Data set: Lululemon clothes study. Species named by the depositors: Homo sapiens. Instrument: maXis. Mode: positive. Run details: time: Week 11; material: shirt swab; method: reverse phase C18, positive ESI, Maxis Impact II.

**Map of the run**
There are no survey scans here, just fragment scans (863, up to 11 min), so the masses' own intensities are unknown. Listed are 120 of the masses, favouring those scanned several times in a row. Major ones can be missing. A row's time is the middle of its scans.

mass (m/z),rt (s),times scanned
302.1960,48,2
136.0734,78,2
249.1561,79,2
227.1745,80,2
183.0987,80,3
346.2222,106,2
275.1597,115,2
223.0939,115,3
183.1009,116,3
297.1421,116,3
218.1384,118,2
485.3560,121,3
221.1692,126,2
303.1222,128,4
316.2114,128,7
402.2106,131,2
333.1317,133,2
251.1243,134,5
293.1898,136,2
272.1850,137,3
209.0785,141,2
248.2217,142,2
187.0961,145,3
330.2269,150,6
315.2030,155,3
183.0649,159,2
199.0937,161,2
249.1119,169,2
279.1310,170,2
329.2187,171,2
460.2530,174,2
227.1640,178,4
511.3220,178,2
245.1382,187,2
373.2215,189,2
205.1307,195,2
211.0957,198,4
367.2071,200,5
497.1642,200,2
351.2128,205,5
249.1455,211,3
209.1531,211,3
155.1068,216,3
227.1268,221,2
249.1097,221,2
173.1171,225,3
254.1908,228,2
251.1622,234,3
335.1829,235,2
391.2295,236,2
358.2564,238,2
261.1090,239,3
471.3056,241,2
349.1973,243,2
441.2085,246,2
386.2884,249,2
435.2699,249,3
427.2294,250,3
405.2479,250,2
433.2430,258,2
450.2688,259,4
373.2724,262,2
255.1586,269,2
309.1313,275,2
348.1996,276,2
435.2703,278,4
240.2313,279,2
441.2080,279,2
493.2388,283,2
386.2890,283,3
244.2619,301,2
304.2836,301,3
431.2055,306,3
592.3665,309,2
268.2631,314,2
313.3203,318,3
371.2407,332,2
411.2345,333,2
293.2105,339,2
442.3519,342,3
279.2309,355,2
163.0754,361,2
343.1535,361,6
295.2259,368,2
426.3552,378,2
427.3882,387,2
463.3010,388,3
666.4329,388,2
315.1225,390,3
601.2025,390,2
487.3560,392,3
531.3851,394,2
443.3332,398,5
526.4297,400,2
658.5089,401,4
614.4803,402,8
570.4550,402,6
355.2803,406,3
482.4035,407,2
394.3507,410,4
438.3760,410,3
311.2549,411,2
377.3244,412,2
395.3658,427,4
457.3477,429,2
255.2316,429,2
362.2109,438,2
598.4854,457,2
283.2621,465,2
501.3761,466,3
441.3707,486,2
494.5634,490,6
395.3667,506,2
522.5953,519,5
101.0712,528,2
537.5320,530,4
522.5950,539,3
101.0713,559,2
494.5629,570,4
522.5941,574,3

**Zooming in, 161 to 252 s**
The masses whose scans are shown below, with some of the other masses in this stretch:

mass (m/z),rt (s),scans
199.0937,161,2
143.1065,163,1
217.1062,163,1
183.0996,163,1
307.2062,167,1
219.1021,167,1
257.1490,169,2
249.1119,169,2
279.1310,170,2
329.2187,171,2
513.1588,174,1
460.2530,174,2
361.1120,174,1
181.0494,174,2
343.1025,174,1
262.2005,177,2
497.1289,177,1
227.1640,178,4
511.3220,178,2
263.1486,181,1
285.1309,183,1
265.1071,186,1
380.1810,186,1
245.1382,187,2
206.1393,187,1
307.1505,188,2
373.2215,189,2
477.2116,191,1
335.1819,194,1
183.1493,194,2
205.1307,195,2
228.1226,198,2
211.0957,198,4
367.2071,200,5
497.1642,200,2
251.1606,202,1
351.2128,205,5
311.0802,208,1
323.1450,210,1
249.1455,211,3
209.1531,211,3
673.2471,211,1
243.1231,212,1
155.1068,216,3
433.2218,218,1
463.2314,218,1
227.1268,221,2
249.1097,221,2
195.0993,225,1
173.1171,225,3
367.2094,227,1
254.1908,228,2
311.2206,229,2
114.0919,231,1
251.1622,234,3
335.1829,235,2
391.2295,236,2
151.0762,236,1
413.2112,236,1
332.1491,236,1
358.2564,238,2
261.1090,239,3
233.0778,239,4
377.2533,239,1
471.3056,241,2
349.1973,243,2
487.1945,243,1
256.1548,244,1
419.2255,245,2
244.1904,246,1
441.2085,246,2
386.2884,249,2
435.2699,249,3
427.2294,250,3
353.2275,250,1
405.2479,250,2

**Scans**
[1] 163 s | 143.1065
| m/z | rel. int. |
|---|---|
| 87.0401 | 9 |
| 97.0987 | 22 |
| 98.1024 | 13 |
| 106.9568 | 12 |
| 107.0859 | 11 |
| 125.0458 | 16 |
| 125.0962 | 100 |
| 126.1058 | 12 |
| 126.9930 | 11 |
C8H15O2+; most likely C8H14O2 as [M+H]+. No structure assigned. Likely class: Lactones. A better scan would help confirm this.
Possible structures for C8H14O2 [M+H]+ (probability):
CCCC1CCCC(=O)O1 (0.34)
gamma-Octanolactone, CCCCC1CCC(=O)O1 (0.11)
other (0.55)
Peaks:
m/z 107.0859 C8H11+
m/z 125.0962 C8H13O+

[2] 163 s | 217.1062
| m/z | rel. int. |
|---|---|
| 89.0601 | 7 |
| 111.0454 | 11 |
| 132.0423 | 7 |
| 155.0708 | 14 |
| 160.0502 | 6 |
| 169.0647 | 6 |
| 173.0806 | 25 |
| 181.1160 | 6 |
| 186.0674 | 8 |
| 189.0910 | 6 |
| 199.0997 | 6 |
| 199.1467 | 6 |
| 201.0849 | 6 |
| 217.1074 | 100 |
Composition C10H17O5+; not identified further. A better scan would help confirm this.

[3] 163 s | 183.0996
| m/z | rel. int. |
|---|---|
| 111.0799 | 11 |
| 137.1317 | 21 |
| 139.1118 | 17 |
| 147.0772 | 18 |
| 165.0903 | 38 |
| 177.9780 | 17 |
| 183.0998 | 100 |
C8H16NaO3+; most likely C8H16O3 as [M+Na]+. No structure assigned. Another ion of the same compound would help confirm this.
Peaks:
m/z 165.0903 C8H14NaO2+
m/z 183.0998 precursor

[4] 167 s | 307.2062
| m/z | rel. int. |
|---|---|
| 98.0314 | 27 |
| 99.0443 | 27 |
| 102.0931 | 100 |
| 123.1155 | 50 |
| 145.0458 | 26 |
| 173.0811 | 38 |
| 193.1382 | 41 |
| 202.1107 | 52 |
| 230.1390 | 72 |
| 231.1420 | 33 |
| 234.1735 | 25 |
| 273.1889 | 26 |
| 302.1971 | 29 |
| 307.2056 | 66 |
Low-mass fragments fit 102.0931 C5H12NO+. No formula scored well. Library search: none.

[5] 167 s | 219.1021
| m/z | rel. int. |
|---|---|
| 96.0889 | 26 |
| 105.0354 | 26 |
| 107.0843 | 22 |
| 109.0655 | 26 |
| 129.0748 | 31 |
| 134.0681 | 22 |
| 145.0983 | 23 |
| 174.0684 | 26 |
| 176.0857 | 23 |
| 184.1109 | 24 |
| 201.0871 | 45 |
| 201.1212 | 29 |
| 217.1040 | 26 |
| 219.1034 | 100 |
Ion formula probably C13H15O3+. A better scan would help confirm this. Some main peaks are unassigned, so the spectrum may be mixed.

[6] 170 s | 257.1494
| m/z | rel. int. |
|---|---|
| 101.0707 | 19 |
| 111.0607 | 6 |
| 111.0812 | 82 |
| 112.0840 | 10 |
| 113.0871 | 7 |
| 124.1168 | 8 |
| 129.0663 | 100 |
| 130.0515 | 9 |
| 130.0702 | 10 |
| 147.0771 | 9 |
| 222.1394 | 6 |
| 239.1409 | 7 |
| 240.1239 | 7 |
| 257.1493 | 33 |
C12H21N2O4+; most likely C12H20N2O4 as [M+H]+. No structure assigned.
Peaks:
m/z 101.0707 C4H9N2O+
m/z 111.0812 C7H11O+
m/z 129.0663 C5H9N2O2+
m/z 130.0515 C5H8NO3+
m/z 147.0771 C5H11N2O3+
m/z 239.1409 C12H19N2O3+
m/z 240.1239 C12H18NO4+
m/z 257.1493 precursor

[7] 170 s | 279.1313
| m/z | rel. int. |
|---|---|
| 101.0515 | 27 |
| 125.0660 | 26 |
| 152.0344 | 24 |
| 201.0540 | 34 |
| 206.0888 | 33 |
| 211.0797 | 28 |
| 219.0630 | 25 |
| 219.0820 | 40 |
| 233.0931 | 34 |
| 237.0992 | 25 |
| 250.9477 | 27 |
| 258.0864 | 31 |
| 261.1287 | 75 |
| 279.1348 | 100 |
Elutes with scan 6, and the two masses fit one molecule, C12H20N2O4, as [M+H]+ there and [M+Na]+ here. That would make the ion C12H20N2NaO4+.

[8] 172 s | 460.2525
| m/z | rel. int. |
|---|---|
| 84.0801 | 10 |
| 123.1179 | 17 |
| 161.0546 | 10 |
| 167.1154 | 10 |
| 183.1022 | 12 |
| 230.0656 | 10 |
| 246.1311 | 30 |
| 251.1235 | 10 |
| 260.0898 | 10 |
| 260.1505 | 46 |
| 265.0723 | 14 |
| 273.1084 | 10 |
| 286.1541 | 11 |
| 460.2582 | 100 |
Low-mass fragments fit 123.1179 C9H15+, 84.0801 C5H10N+. No formula scored well. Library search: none.

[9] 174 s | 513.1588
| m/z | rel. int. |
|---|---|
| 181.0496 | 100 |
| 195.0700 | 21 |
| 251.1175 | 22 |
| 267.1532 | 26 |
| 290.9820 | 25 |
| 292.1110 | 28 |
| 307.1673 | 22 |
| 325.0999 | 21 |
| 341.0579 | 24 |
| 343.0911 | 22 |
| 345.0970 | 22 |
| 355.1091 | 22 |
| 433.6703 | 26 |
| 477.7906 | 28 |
Ion formula probably C23H29O13+. A better scan would help confirm this.

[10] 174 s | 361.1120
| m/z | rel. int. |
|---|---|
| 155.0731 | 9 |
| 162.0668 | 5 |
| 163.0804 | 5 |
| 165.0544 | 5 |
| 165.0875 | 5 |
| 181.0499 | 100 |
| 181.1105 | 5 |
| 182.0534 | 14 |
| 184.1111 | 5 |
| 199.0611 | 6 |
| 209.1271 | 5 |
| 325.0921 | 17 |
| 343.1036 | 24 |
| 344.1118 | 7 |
Ion formula probably C15H21O10+.
Possible structures for C15H20O10 [M+H]+ (probability):
COc1cc(C(=O)OCC2OC(O)C(O)C(O)C2O)cc(OC)c1O (0.38)
other (0.62)
Peaks:
m/z 165.0544 C9H9O3+
m/z 181.0499 C9H9O4+
m/z 199.0611 C9H11O5+
m/z 325.0921 C15H17O8+
m/z 343.1036 C15H19O9+

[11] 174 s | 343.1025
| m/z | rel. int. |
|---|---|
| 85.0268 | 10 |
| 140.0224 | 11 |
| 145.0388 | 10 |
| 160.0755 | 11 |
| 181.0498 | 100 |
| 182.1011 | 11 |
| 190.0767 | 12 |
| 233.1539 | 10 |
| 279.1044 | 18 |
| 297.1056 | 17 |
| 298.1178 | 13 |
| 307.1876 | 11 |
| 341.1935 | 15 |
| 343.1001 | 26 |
Ion formula probably C15H19O9+. A better scan would help confirm this.

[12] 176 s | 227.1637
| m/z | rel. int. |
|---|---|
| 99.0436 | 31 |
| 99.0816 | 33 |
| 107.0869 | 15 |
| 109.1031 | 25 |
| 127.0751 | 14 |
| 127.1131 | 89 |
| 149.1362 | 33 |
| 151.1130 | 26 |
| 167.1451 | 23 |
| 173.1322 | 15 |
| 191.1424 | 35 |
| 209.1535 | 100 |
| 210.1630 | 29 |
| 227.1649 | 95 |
Composition C13H23O3+; not identified further.
Peaks:
m/z 99.0436 C5H7O2+
m/z 99.0816 C6H11O+
m/z 107.0869 C8H11+
m/z 109.1031 C8H13+
m/z 127.0751 C7H11O2+
m/z 127.1131 C8H15O+
m/z 151.1130 C10H15O+
m/z 167.1451 C11H19O+
m/z 173.1322 C13H17+
m/z 191.1424 C13H19O+
m/z 209.1535 C13H21O2+
m/z 227.1649 precursor

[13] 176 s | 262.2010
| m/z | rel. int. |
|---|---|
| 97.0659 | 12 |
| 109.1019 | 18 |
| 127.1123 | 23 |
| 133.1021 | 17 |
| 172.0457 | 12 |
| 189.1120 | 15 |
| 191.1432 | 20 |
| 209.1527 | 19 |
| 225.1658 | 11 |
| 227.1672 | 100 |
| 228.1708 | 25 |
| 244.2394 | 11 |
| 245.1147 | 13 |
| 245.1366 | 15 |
Ion formula probably C13H28NO4+. A better scan would help confirm this.

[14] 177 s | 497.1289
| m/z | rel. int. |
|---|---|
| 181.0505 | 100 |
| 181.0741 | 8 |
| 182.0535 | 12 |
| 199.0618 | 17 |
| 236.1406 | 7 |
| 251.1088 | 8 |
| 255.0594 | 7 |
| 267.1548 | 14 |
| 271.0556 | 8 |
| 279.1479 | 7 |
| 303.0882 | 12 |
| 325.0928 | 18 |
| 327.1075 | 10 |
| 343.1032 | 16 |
Ion formula probably C22H25O13+.
Possible structures for C22H24O13 [M+H]+ (probability):
COc1cc(C(=O)OCC2OC(Oc3ccc(O)c(C(=O)O)c3)C(O)C(O)C2O)cc(OC)c1O (0.10)
COc1cc(C(=O)OCC2OC(Oc3cc(C(=O)O)ccc3O)C(O)C(O)C2O)cc(OC)c1O (0.05)
other (0.85)
Peaks:
m/z 181.0505 C9H9O4+
m/z 199.0618 C9H11O5+
m/z 251.1088 C17H15O2+
m/z 303.0882 C16H15O6+
m/z 325.0928 C15H17O8+
m/z 327.1075 C15H19O8+
m/z 343.1032 C15H19O9+

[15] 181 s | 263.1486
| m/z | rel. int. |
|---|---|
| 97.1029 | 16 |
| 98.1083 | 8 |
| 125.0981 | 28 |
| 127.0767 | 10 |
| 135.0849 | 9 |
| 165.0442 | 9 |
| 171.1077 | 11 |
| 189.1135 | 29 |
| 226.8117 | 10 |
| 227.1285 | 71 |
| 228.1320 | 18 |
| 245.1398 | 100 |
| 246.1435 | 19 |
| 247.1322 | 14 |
C12H23O6+; most likely C12H22O6 as [M+H]+. No structure assigned.
Peaks:
m/z 97.1029 C7H13+
m/z 127.0767 C7H11O2+
m/z 189.1135 C9H17O4+
m/z 227.1285 C12H19O4+
m/z 245.1398 C12H21O5+

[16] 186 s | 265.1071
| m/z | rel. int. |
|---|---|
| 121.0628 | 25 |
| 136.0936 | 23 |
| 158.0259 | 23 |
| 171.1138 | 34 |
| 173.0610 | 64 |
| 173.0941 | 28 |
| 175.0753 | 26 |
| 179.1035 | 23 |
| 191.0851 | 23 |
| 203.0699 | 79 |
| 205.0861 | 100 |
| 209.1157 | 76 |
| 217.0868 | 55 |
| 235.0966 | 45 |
Composition C14H17O5+; not identified further.
Peaks:
m/z 173.0610 C11H9O2+
m/z 173.0941 C12H13O+
m/z 175.0753 C11H11O2+
m/z 203.0699 C12H11O3+
m/z 205.0861 C12H13O3+
m/z 209.1157 C12H17O3+
m/z 217.0868 C13H13O3+
m/z 235.0966 C13H15O4+

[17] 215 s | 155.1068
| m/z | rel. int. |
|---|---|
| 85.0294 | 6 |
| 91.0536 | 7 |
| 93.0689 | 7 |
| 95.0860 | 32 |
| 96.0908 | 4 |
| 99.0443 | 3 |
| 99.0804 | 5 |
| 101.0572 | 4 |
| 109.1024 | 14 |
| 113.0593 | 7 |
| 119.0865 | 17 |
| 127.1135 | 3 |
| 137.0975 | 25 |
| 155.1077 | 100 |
Composition C9H15O2+; not identified further.
Peaks:
m/z 85.0294 C4H5O2+
m/z 91.0536 C7H7+
m/z 93.0689 C7H9+
m/z 95.0860 C7H11+
m/z 99.0443 C5H7O2+
m/z 99.0804 C6H11O+
m/z 109.1024 C8H13+
m/z 113.0593 C6H9O2+
m/z 119.0865 C9H11+
m/z 127.1135 C8H15O+
m/z 137.0975 C9H13O+
m/z 155.1077 precursor

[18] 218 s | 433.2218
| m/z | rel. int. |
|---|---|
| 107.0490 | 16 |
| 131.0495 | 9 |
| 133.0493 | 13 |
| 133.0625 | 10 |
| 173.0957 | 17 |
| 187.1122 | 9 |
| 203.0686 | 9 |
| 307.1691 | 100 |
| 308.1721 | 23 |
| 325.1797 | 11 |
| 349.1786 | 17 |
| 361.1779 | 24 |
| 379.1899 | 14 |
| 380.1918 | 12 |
C24H33O7+; most likely C24H32O7 as [M+H]+. No structure assigned.
Peaks:
m/z 107.0490 C7H7O+
m/z 131.0495 C9H7O+
m/z 133.0493 C5H9O4+
m/z 173.0957 C12H13O+
m/z 187.1122 C13H15O+
m/z 203.0686 C12H11O3+
m/z 307.1691 C21H23O2+
m/z 325.1797 C21H25O3+
m/z 349.1786 C23H25O3+
m/z 361.1779 C24H25O3+
m/z 379.1899 C24H27O4+

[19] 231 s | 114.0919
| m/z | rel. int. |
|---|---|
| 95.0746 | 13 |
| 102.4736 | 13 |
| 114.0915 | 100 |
Composition C6H12NO+; not identified further. A better scan would help confirm this.

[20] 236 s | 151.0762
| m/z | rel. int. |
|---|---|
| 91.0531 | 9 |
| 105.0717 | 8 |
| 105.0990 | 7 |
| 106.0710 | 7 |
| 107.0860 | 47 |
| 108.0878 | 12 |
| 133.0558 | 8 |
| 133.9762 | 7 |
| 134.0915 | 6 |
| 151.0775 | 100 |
Losses from the precursor: CO2 to 107.0860, CH2O2 to 105.0717. Formula candidates: C9H11O2+, score 0.74. Under C9H11O2+: fragment formulas: 107.0860 C8H11+, 105.0717 C8H9+, 91.0531 C7H7+. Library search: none.

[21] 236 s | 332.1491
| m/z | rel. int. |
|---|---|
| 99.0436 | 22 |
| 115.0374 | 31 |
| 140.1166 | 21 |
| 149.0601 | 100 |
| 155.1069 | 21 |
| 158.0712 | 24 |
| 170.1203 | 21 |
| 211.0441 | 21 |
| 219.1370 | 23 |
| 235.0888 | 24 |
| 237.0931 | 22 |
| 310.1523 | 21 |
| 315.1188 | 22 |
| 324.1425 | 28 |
Ion formula probably C18H22NO5+.

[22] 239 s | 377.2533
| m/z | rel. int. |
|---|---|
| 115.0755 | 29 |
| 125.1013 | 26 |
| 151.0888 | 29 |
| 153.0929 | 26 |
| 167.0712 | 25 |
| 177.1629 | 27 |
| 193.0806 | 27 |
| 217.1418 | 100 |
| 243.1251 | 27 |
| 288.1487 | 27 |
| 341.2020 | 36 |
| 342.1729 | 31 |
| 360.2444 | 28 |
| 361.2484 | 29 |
Composition C19H37O7+; not identified further. A better scan would help confirm this. Some main peaks are unassigned, so the spectrum may be mixed.

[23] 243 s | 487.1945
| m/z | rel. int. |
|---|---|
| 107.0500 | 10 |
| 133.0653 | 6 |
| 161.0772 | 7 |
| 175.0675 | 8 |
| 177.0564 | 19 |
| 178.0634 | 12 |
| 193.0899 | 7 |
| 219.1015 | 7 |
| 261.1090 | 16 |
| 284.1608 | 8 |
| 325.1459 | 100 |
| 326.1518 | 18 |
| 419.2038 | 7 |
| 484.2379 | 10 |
Losses from the precursor: C6H10O5 to 325.1459. No formula scored well. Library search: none.

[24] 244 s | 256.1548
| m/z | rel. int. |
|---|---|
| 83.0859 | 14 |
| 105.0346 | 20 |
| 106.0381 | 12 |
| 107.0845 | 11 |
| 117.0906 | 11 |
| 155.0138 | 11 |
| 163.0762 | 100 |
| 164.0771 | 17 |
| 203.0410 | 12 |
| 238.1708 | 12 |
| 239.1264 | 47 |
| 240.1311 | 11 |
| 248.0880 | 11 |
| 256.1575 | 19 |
Ion formula probably C13H22NO4+.
Peaks:
m/z 83.0859 C6H11+
m/z 105.0346 C7H5O+
m/z 107.0845 C8H11+
m/z 117.0906 C6H13O2+
m/z 163.0762 C10H11O2+
m/z 239.1264 C13H19O4+
m/z 256.1575 precursor

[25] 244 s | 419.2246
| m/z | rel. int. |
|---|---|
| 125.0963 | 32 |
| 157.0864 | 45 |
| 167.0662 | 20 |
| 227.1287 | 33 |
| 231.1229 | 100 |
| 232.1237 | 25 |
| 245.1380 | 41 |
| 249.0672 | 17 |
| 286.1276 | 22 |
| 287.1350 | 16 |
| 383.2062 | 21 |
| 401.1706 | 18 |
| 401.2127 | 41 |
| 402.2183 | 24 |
Ion formula probably C20H35O9+.
Peaks:
m/z 125.0963 C8H13O+
m/z 157.0864 C8H13O3+
m/z 227.1287 C12H19O4+
m/z 231.1229 C11H19O5+
m/z 245.1380 C12H21O5+
m/z 287.1350 C10H23O9+
m/z 383.2062 C20H31O7+
m/z 401.2127 C20H33O8+

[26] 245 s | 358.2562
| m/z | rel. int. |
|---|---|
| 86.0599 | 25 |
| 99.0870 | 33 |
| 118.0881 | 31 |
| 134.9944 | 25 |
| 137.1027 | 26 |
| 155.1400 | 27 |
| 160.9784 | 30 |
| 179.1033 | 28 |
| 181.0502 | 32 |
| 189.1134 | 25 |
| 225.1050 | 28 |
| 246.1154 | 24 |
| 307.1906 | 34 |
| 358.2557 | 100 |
Ion formula probably C19H36NO5+. A better scan would help confirm this. Some main peaks are unassigned, so the spectrum may be mixed.

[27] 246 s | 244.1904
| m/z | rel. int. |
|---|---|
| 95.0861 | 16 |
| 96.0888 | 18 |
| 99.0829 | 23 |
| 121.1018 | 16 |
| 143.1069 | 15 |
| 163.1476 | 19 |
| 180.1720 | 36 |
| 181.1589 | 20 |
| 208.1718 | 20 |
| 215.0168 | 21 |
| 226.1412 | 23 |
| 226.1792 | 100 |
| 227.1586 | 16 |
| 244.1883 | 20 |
[M+H]+ of C13H25NO3; a weak lead is N-Undecanoylglycine, CCCCCCCCCCC(=O)NCC(=O)O or something close to it.
Peaks:
m/z 95.0861 C7H11+
m/z 121.1018 C9H13+
m/z 143.1069 C8H15O2+
m/z 163.1476 C12H19+
m/z 181.1589 C12H21O+
m/z 208.1718 C13H22NO+
m/z 226.1792 C13H24NO2+
m/z 244.1883 precursor

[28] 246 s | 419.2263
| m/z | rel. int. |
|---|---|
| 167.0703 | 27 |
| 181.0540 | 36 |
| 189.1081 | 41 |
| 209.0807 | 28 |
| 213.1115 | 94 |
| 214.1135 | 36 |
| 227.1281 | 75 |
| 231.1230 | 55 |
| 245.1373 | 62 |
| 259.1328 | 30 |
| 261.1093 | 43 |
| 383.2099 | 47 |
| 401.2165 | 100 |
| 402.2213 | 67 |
Ion formula probably C20H35O9+.
Peaks:
m/z 167.0703 C9H11O3+
m/z 209.0807 C11H13O4+
m/z 213.1115 C11H17O4+
m/z 227.1281 C12H19O4+
m/z 231.1230 C11H19O5+
m/z 245.1373 C12H21O5+
m/z 383.2099 C20H31O7+
m/z 401.2165 C20H33O8+

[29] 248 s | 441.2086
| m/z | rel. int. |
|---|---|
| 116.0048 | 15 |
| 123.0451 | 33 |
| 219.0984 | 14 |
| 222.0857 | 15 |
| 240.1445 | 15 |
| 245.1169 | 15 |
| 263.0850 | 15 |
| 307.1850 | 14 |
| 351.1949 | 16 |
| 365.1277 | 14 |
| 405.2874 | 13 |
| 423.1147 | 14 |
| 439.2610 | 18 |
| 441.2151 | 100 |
Composition C20H34NaO9+; not identified further. Another ion of the same compound would help confirm this.

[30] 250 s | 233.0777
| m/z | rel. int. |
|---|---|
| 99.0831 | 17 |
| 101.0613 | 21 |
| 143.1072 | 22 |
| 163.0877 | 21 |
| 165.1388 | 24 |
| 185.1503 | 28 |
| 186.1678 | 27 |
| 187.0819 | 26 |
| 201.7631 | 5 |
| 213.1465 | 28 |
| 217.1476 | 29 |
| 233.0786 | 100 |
Ion formula probably C11H14NaO4+. A better scan would help confirm this. Some main peaks are unassigned, so the spectrum may be mixed.

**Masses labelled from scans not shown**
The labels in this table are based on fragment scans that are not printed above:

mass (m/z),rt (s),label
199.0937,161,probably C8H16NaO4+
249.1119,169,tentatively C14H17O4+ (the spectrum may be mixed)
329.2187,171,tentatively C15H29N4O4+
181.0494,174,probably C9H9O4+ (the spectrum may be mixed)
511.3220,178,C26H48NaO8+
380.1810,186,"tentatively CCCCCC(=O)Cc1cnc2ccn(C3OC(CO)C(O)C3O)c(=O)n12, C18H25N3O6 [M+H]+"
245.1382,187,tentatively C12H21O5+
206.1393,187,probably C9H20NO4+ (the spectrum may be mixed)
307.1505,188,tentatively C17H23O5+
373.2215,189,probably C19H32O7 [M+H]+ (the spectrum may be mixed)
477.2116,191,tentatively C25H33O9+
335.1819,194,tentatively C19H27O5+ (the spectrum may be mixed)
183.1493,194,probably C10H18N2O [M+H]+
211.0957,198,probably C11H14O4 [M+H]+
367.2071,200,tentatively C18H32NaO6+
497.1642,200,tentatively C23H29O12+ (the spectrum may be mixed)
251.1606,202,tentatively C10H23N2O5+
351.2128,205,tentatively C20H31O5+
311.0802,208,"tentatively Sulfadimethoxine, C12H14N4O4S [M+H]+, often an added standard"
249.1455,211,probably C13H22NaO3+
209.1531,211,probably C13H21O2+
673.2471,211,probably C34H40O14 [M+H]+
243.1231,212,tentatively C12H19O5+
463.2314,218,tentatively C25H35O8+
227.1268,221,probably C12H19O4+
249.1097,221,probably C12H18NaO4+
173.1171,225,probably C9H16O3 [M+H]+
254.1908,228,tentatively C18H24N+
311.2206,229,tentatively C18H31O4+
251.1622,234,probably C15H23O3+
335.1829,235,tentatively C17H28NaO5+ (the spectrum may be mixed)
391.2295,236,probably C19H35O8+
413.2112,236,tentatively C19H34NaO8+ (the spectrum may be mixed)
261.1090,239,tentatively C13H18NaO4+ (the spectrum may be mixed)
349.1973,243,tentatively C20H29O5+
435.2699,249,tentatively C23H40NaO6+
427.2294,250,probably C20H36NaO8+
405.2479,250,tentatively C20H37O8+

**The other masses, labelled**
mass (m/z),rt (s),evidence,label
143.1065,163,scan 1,probably C8H14O2 [M+H]+
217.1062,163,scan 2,probably C10H17O5+
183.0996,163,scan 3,probably C8H16O3 [M+Na]+
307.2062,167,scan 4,unknown
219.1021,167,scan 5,tentatively C13H15O3+ (the spectrum may be mixed)
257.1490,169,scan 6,probably C12H20N2O4 [M+H]+
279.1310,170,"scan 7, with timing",probably [M+Na]+ of the molecule that gives 257.1490 (C12H20N2O4)
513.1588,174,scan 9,tentatively C23H29O13+
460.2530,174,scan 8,unknown
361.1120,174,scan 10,tentatively C15H21O10+
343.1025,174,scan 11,tentatively C15H19O9+
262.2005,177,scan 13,tentatively C13H28NO4+
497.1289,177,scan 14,tentatively C22H25O13+
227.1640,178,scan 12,C13H23O3+
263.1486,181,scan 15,probably C12H22O6 [M+H]+
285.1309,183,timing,probably [M+Na]+ of the molecule that gives 263.1486 (C12H22O6)
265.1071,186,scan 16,C14H17O5+
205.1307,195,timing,probably [M+Na]+ of the molecule that gives 183.1493 (C10H18N2O)
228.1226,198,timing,probably [M+NH4]+ of the molecule that gives 211.0957 (C11H14O4)
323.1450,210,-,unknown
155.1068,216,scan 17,C9H15O2+
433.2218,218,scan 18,probably C24H32O7 [M+H]+
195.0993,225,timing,probably [M+Na]+ of the molecule that gives 173.1171 (C9H16O3)
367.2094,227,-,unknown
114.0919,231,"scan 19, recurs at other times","probably C6H12NO+ (perhaps background, or a peak's tail)"
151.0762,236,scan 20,unknown
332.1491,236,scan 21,tentatively C18H22NO5+
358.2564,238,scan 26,tentatively C19H36NO5+ (the spectrum may be mixed)
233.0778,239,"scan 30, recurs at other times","tentatively C11H14NaO4+ (the spectrum may be mixed) (perhaps background, or a peak's tail)"
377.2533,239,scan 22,probably C19H37O7+ (the spectrum may be mixed)
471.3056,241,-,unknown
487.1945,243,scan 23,unknown
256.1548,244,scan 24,tentatively C13H22NO4+
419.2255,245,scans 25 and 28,tentatively C20H35O9+
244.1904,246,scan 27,"tentatively N-Undecanoylglycine or an isomer, C13H25NO3 [M+H]+"
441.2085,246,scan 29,probably C20H34NaO9+
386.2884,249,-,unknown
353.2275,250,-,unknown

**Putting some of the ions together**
- At 169 s, 2 masses probably come from one molecule, C12H20N2O4: 257.1490 [M+H]+ and 279.1310 [M+Na]+.
- At 181 s, 2 masses probably come from one molecule, C12H22O6: 263.1486 [M+H]+ and 285.1309 [M+Na]+.
- At 194 s, 2 masses probably come from one molecule, C10H18N2O: 183.1493 [M+H]+ and 205.1307 [M+Na]+.
- At 198 s, 2 masses probably come from one molecule, C11H14O4: 211.0957 [M+H]+ and 228.1226 [M+NH4]+.
- At 225 s, 2 masses probably come from one molecule, C9H16O3: 173.1171 [M+H]+ and 195.0993 [M+Na]+.